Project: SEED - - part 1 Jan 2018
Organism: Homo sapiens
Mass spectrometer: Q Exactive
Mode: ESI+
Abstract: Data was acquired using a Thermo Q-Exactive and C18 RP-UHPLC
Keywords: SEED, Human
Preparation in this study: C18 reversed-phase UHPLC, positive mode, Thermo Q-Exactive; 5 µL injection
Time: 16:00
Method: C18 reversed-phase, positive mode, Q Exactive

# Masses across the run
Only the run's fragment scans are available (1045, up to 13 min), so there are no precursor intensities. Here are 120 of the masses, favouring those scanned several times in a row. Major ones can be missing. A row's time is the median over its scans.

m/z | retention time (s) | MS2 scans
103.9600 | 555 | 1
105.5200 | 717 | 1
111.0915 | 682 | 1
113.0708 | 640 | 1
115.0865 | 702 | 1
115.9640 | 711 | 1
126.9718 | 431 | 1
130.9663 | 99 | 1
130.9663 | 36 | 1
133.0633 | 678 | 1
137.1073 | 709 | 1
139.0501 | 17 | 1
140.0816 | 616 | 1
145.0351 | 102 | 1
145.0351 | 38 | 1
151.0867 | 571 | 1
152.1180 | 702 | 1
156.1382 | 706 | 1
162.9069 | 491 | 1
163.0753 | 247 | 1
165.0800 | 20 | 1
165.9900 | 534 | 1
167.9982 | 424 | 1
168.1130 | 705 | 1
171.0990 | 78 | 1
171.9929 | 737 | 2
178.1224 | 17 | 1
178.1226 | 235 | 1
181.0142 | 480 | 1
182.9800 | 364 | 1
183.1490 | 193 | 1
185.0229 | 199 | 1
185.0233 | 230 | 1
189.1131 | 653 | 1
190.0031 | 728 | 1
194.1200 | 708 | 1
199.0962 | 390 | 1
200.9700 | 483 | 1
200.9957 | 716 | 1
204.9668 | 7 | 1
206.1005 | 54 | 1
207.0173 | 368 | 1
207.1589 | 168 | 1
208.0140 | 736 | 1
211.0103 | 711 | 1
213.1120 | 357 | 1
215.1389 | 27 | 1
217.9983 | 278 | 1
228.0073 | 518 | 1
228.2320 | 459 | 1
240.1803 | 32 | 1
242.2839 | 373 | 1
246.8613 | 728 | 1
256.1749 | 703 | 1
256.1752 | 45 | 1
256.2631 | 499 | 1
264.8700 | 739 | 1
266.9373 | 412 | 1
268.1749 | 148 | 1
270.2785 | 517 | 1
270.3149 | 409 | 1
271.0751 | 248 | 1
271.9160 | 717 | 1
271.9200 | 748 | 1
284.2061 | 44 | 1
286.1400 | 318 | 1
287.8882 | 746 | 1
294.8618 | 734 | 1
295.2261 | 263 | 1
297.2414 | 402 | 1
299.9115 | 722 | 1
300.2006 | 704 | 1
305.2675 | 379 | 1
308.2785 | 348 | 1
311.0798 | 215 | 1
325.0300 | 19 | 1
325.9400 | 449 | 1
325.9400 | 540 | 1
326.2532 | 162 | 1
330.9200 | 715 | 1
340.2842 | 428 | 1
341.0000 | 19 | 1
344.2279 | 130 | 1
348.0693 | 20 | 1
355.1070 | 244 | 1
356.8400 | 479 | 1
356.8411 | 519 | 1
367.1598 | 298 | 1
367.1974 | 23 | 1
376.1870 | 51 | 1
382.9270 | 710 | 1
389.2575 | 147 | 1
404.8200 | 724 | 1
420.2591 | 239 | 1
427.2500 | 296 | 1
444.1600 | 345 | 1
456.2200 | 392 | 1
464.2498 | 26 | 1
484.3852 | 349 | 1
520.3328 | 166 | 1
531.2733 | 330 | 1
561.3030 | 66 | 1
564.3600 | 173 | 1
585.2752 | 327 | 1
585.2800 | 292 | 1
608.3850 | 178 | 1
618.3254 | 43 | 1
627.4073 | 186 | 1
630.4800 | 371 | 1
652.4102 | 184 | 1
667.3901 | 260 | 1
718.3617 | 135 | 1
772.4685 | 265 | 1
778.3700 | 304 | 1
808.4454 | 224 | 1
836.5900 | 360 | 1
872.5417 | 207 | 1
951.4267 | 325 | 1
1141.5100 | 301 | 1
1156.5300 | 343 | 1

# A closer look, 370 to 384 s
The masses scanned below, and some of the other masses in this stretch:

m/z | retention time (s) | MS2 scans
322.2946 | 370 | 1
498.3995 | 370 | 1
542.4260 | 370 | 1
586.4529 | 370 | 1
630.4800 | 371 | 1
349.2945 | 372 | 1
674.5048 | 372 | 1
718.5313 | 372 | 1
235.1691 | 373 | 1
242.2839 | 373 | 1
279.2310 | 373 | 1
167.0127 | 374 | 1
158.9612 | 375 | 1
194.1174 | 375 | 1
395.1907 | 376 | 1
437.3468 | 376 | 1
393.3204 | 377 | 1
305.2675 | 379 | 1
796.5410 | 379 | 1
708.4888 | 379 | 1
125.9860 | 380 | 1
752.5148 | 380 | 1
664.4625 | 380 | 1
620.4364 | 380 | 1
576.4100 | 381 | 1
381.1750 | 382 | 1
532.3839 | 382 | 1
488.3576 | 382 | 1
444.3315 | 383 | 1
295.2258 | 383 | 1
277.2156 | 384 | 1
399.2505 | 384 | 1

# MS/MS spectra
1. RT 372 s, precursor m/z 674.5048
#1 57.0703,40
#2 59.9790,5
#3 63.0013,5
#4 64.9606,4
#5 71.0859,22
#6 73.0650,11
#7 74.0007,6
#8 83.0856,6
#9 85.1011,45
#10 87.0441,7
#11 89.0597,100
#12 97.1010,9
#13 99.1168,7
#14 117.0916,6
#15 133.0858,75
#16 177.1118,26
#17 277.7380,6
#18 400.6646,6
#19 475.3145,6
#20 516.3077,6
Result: [M+NH4]+ of C33H68O12; a weak lead is CCCCCCCCCCCOCCOCCOCCOCCOCCOCCOCCOCCOCCOCCOCCO or something close to it. Class: Organooxygen compounds.
Peaks:
- 57.0703 = C4H9+
- 71.0859 = C5H11+
- 73.0650 = C4H9O+
- 83.0856 = C6H11+
- 85.1011 = C6H13+
- 87.0441 = C4H7O2+
- 89.0597 = C4H9O2+
- 97.1010 = C7H13+
- 99.1168 = C7H15+
- 117.0916 = C6H13O2+
- 133.0858 = C6H13O3+
- 177.1118 = C8H17O4+

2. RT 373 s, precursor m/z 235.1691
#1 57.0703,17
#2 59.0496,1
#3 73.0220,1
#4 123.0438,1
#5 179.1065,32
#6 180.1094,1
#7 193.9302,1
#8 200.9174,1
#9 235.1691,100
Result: [M+H]+ of C15H22O2, probably 3,5-Ditert-butyl-4-hydroxybenzaldehyde, CC(C)(C)c1cc(C=O)cc(C(C)(C)C)c1O.
Peaks:
- 57.0703 = C4H9+ (*C(C)(C)C)
- 59.0496 = C3H7O+
- 179.1065 = C11H15O2+ (*c1cc(C=O)cc(C(C)(C)C)c1O)
- 235.1691 = precursor
Candidates for C15H22O2 [M+H]+, with the chance of each:
- 3,5-Ditert-butyl-4-hydroxybenzaldehyde, CC(C)(C)c1cc(C=O)cc(C(C)(C)C)c1O, p=0.88
- 3,5-Di-tert-butylsalicylaldehyde, CC(C)(C)c1cc(C=O)c(O)c(C(C)(C)C)c1, p=0.06
- other, p=0.06

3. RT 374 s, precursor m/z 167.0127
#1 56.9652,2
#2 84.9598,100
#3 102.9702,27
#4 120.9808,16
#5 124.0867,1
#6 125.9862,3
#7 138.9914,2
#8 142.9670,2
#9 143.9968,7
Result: Likely inorganic or metal-containing ion.

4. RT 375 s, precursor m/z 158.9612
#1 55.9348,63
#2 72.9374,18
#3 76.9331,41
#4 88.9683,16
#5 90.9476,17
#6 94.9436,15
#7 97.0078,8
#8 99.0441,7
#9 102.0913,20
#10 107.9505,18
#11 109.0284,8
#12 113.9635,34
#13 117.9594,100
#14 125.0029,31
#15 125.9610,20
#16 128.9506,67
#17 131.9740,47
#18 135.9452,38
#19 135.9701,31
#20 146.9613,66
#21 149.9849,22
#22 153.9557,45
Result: Likely inorganic or metal-containing ion.

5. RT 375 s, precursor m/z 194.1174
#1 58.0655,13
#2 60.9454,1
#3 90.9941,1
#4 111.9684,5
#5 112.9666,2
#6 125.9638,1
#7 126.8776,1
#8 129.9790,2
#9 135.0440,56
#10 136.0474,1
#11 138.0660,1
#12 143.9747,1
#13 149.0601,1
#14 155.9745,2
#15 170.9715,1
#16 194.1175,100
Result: C11H16NO2+; most likely C11H15NO2 as [M+H]+. No structure assigned. A better scan would help confirm this.
Peaks:
- 58.0655 = C3H8N+
- 135.0440 = C8H7O2+ loss of C3H9N
- 194.1175 = precursor
Candidates for C11H15NO2 [M+H]+, with the chance of each:
- Butyl 4-aminobenzoate, CCCCOC(=O)c1ccc(N)cc1, p=0.29
- pentyl pyridine-4-carboxylate, CCCCCOC(=O)c1ccncc1, p=0.04
- other, p=0.67

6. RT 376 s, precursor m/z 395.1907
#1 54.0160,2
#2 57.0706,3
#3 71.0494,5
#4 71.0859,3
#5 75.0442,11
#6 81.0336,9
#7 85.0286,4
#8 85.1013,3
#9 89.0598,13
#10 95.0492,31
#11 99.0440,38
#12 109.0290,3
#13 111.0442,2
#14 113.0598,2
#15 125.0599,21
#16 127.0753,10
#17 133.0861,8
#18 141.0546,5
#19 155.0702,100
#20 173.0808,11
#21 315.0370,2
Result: C17H31O10+; most likely C17H30O10 as [M+H]+. No structure assigned.
Peaks:
- 71.0494 = C4H7O+
- 75.0442 = C3H7O2+
- 81.0336 = C5H5O+
- 89.0598 = C4H9O2+
- 95.0492 = C6H7O+
- 99.0440 = C5H7O2+
- 125.0599 = C7H9O2+
- 127.0753 = C7H11O2+
- 133.0861 = C6H13O3+
- 141.0546 = C7H9O3+
- 155.0702 = C8H11O3+
- 173.0808 = C8H13O4+
Candidates for C17H30O10 [M+H]+, with the chance of each:
- COCC1OC(OC2C3COC(O3)C(OC)C2OC)C(OC)C(OC)C1O (in silico), p=0.10
- COCC1OC(OC2C3COC(O3)C(O)C2OC)C(OC)C(OC)C1OC (in silico), p=0.03
- COCC1OC(OC2C=C(OC)C(O)OC2CO)C(OC)C(OC)C1OC, p=0.03
- COCC1OC(OC2C3COC(O3)C(OC)C2OC)C(O)C(OC)C1OC (in silico), p=0.03
- other, p=0.81

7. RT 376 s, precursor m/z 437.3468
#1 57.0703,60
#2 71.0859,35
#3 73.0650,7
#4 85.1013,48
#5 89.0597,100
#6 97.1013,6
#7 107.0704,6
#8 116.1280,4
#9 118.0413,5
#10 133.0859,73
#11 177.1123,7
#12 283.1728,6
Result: [M+H]+ of C23H48O7; a weak lead is CCCCCCCCCCCOCCOCCOCCOCCOCCOCCO or something close to it.
Peaks:
- 57.0703 = C4H9+
- 71.0859 = C5H11+
- 73.0650 = C4H9O+
- 85.1013 = C6H13+
- 89.0597 = C4H9O2+
- 97.1013 = C7H13+
- 107.0704 = C4H11O3+
- 133.0859 = C6H13O3+
- 177.1123 = C8H17O4+

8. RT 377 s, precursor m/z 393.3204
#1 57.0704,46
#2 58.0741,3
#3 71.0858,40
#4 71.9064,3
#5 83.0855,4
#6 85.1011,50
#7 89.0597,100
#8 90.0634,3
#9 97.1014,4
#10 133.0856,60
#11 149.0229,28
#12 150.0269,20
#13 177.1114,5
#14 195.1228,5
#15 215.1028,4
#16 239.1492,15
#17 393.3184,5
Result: [M+H]+ of C21H44O6; a weak lead is 2-[2-[2-[2-(2-undecoxyethoxy)ethoxy]ethoxy]ethoxy]ethanol, CCCCCCCCCCCOCCOCCOCCOCCOCCO or something close to it. Class: Organooxygen compounds.
Peaks:
- 57.0704 = C4H9+
- 71.0858 = C5H11+
- 85.1011 = C6H13+
- 97.1014 = C7H13+
- 195.1228 = C8H19O5+
- 239.1492 = C10H23O6+
- 393.3184 = precursor

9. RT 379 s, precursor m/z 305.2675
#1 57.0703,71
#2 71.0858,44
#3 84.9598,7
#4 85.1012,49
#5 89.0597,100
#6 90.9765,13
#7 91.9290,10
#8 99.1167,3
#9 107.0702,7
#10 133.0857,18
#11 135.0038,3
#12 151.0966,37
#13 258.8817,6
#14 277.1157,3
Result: Likely 2-[2-(2-undecoxyethoxy)ethoxy]ethanol, CCCCCCCCCCCOCCOCCOCCO or a close isomer (C17H36O4, [M+H]+). Class: Organooxygen compounds.
Peaks:
- 57.0703 = C4H9+
- 71.0858 = C5H11+
- 85.1012 = C6H13+
- 107.0702 = C4H11O3+
- 151.0966 = C6H15O4+

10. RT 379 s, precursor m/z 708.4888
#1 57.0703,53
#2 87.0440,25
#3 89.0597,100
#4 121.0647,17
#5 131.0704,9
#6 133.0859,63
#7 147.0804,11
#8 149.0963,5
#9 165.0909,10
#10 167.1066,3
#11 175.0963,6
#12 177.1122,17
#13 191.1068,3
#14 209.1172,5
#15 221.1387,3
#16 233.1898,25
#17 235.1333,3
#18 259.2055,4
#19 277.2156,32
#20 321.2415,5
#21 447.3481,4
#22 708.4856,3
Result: [M+NH4]+ of C36H66O12, probably Octoxynol-11, CC(C)(C)CC(C)(C)c1ccc(OCCOCCOCCOCCOCCOCCOCCOCCOCCOCCOCCO)cc1. Class: Benzene and substituted derivatives.
Peaks:
- 57.0703 = C4H9+ (*C(C)(C)C)
- 87.0440 = C4H7O2+
- 89.0597 = C4H9O2+ (*CCOCCO)
- 121.0647 = C8H9O+
- 131.0704 = C6H11O3+
- 133.0859 = C6H13O3+ (*CCOCCOCCO)
- 147.0804 = C10H11O+
- 149.0963 = C10H13O+
- 165.0909 = C10H13O2+
- 175.0963 = C8H15O4+
- 177.1122 = C8H17O4+ (*CCOCCOCCOCCO)
- 209.1172 = C12H17O3+
- 233.1898 = C16H25O+ (*CCOc1ccc(C(C)(C)CC(C)(C)C)cc1)
- 277.2156 = C18H29O2+ (*CCOCCOc1ccc(C(C)(C)CC(C)(C)C)cc1)
- 321.2415 = C20H33O3+ (*CCOCCOCCOc1ccc(C(C)(C)CC(C)(C)C)cc1)
- 708.4856 = precursor
Candidates for C36H66O12 [M+NH4]+, with the chance of each:
- Octoxynol-11, CC(C)(C)CC(C)(C)c1ccc(OCCOCCOCCOCCOCCOCCOCCOCCOCCOCCOCCO)cc1, p=0.75
- CCCCCCCCc1ccc(OCCOCCOCCOCCOCCOCCOCCOCCOCCOCCOCCO)cc1, p=0.03
- other, p=0.22

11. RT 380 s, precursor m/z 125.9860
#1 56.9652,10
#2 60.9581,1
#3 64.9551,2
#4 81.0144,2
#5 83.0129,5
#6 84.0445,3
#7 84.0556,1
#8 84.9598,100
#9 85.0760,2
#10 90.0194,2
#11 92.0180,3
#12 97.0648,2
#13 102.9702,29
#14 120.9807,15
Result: Likely calcium adduct ion: CaC3H4NO2+.

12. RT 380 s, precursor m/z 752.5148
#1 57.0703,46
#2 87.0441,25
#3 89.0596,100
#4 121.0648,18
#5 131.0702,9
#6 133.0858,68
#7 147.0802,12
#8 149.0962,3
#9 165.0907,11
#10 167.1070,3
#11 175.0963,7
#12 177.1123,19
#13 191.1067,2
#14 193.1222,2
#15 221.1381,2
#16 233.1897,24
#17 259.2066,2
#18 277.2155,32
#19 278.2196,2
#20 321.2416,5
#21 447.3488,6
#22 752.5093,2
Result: [M+NH4]+ of C38H70O13, probably CC(C)(C)CC(C)(C)c1ccc(OCCOCCOCCOCCOCCOCCOCCOCCOCCOCCOCCOCCO)cc1. Class: Benzene and substituted derivatives.
Peaks:
- 57.0703 = C4H9+ (*C(C)(C)C)
- 87.0441 = C4H7O2+
- 89.0596 = C4H9O2+ (*CCOCCO)
- 121.0648 = C8H9O+
- 131.0702 = C6H11O3+
- 133.0858 = C6H13O3+ (*CCOCCOCCO)
- 147.0802 = C10H11O+
- 165.0907 = C10H13O2+
- 175.0963 = C8H15O4+
- 177.1123 = C8H17O4+ (*CCOCCOCCOCCO)
- 233.1897 = C16H25O+ (*CCOc1ccc(C(C)(C)CC(C)(C)C)cc1)
- 277.2155 = C18H29O2+ (*CCOCCOc1ccc(C(C)(C)CC(C)(C)C)cc1)
- 321.2416 = C20H33O3+ (*CCOCCOCCOc1ccc(C(C)(C)CC(C)(C)C)cc1)
- 752.5093 = precursor
Candidates for C38H70O13 [M+NH4]+, with the chance of each:
- CC(C)(C)CC(C)(C)c1ccc(OCCOCCOCCOCCOCCOCCOCCOCCOCCOCCOCCOCCO)cc1, p=0.75
- CCCCCCCCc1ccc(OCCOCCOCCOCCOCCOCCOCCOCCOCCOCCOCCOCCO)cc1, p=0.04
- other, p=0.21

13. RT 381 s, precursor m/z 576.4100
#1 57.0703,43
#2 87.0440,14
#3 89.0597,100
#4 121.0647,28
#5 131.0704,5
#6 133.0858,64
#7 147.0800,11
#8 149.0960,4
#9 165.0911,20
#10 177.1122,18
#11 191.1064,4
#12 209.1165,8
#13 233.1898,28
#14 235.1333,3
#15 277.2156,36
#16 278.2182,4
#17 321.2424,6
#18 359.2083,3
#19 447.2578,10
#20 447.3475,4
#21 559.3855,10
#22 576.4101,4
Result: Tentatively Anapoe-X-114, CC(C)(C)CC(C)(C)c1ccc(OCCOCCOCCOCCOCCOCCOCCOCCO)cc1 (C30H54O9, [M+NH4]+).
Peaks:
- 57.0703 = C4H9+
- 87.0440 = C4H7O2+
- 89.0597 = C4H9O2+
- 121.0647 = C8H9O+
- 131.0704 = C6H11O3+
- 133.0858 = C6H13O3+
- 147.0800 = C10H11O+
- 165.0911 = C10H13O2+
- 177.1122 = C8H17O4+
- 209.1165 = C12H17O3+
- 233.1898 = C16H25O+
- 277.2156 = C18H29O2+
- 447.2578 = C22H39O9+
- 447.3475 = C28H47O4+
- 559.3855 = C30H55O9+ loss of NH3
- 576.4101 = precursor
Candidates for C30H54O9 [M+NH4]+, with the chance of each:
- Anapoe-X-114, CC(C)(C)CC(C)(C)c1ccc(OCCOCCOCCOCCOCCOCCOCCOCCO)cc1, p=0.54
- CCCCCCCCc1ccc(OCCOCCOCCOCCOCCOCCOCCOCCO)cc1, p=0.11
- other, p=0.35

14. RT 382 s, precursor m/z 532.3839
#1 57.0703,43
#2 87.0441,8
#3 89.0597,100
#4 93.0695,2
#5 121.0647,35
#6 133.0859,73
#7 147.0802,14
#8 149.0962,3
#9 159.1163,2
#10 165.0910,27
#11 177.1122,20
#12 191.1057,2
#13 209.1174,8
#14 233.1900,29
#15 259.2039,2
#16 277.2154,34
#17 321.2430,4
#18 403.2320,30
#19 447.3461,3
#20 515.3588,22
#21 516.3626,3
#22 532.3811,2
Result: [M+NH4]+ of C28H50O8, probably CC(C)(C)CC(C)(C)c1ccc(OCCOCCOCCOCCOCCOCCOCCO)cc1. Class: Benzene and substituted derivatives.
Peaks:
- 57.0703 = C4H9+ (*C(C)(C)C)
- 87.0441 = C4H7O2+
- 121.0647 = C8H9O+
- 147.0802 = C10H11O+
- 165.0910 = C10H13O2+
- 209.1174 = C12H17O3+
- 233.1900 = C16H25O+ (*CCOc1ccc(C(C)(C)CC(C)(C)C)cc1)
- 277.2154 = C18H29O2+ (*CCOCCOc1ccc(C(C)(C)CC(C)(C)C)cc1)
- 403.2320 = C20H35O8+ (*c1ccc(OCCOCCOCCOCCOCCOCCOCCO)cc1)
- 515.3588 = C28H51O8+ loss of NH3
- 532.3811 = precursor
Candidates for C28H50O8 [M+NH4]+, with the chance of each:
- CC(C)(C)CC(C)(C)c1ccc(OCCOCCOCCOCCOCCOCCOCCO)cc1, p=0.77
- other, p=0.23

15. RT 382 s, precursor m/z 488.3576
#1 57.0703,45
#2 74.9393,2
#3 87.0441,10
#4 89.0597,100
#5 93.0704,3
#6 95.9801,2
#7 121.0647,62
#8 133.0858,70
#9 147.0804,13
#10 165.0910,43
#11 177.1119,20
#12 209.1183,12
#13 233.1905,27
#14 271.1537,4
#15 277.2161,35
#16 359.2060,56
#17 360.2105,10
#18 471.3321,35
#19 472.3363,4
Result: [M+NH4]+ of C26H46O7, probably CC(C)(C)CC(C)(C)c1ccc(OCCOCCOCCOCCOCCOCCO)cc1. Class: Benzene and substituted derivatives.
Peaks:
- 57.0703 = C4H9+ (*C(C)(C)C)
- 87.0441 = C4H7O2+
- 121.0647 = C8H9O+
- 147.0804 = C10H11O+
- 165.0910 = C10H13O2+
- 233.1905 = C16H25O+ (*CCOc1ccc(C(C)(C)CC(C)(C)C)cc1)
- 359.2060 = C18H31O7+ (*c1ccc(OCCOCCOCCOCCOCCOCCO)cc1)
- 471.3321 = C26H47O7+ loss of NH3
Candidates for C26H46O7 [M+NH4]+, with the chance of each:
- CC(C)(C)CC(C)(C)c1ccc(OCCOCCOCCOCCOCCOCCO)cc1, p=0.78
- other, p=0.22

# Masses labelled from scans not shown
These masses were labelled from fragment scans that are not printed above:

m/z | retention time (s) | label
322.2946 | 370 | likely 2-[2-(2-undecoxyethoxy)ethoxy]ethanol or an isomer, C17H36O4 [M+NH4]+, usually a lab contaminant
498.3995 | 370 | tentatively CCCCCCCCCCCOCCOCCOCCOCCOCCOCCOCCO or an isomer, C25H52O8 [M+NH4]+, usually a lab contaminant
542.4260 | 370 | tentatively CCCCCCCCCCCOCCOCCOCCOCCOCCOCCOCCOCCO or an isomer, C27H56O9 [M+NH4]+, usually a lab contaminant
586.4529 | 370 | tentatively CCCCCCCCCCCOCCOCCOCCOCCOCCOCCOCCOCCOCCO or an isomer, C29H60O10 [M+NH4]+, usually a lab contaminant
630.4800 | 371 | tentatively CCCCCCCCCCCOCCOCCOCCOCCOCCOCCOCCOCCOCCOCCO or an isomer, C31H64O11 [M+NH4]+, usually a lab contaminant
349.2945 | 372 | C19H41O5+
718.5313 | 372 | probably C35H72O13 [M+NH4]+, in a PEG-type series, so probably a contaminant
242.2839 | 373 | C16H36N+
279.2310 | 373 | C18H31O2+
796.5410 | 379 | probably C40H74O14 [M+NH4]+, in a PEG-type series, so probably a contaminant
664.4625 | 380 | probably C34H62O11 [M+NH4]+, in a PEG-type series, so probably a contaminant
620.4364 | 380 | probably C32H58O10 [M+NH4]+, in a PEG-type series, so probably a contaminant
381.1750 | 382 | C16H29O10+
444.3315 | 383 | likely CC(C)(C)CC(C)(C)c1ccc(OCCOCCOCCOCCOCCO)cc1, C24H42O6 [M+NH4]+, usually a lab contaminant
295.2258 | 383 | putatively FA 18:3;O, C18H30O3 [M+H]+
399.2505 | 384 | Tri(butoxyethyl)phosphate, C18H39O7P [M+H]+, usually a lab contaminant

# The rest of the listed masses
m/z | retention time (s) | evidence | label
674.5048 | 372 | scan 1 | tentatively CCCCCCCCCCCOCCOCCOCCOCCOCCOCCOCCOCCOCCOCCOCCO or an isomer, C33H68O12 [M+NH4]+, usually a lab contaminant
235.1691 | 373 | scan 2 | likely 3,5-Ditert-butyl-4-hydroxybenzaldehyde, C15H22O2 [M+H]+, usually a lab contaminant
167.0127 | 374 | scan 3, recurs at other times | probably an inorganic or metal-containing ion (perhaps background, or a peak's tail)
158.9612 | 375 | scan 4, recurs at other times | probably an inorganic or metal-containing ion (perhaps background, or a peak's tail)
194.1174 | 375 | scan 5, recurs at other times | probably C11H15NO2 [M+H]+ (perhaps background, or a peak's tail)
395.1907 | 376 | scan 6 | probably C17H30O10 [M+H]+
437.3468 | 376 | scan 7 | tentatively CCCCCCCCCCCOCCOCCOCCOCCOCCOCCO or an isomer, C23H48O7 [M+H]+, usually a lab contaminant
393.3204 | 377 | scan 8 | tentatively 2-[2-[2-[2-(2-undecoxyethoxy)ethoxy]ethoxy]ethoxy]ethanol or an isomer, C21H44O6 [M+H]+, usually a lab contaminant
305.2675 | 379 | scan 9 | likely 2-[2-(2-undecoxyethoxy)ethoxy]ethanol or an isomer, C17H36O4 [M+H]+, usually a lab contaminant
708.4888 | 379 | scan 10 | likely Octoxynol-11, C36H66O12 [M+NH4]+, usually a lab contaminant
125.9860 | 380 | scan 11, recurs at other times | probably a calcium adduct ion (perhaps background, or a peak's tail)
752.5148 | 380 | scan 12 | likely CC(C)(C)CC(C)(C)c1ccc(OCCOCCOCCOCCOCCOCCOCCOCCOCCOCCOCCOCCO)cc1, C38H70O13 [M+NH4]+, usually a lab contaminant
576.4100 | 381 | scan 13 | tentatively Anapoe-X-114, C30H54O9 [M+NH4]+, usually a lab contaminant
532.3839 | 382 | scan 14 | likely CC(C)(C)CC(C)(C)c1ccc(OCCOCCOCCOCCOCCOCCOCCO)cc1, C28H50O8 [M+NH4]+, usually a lab contaminant
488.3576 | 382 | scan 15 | likely CC(C)(C)CC(C)(C)c1ccc(OCCOCCOCCOCCOCCOCCO)cc1, C26H46O7 [M+NH4]+, usually a lab contaminant
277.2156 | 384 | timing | probably [M+H-H2O]+ of the molecule that gives 295.2258 (putatively FA 18:3;O)

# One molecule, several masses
- At 383 s, 2 masses probably come from one molecule, putatively FA 18:3;O (C18H30O3): 295.2258 [M+H]+ and 277.2156 [M+H-H2O]+.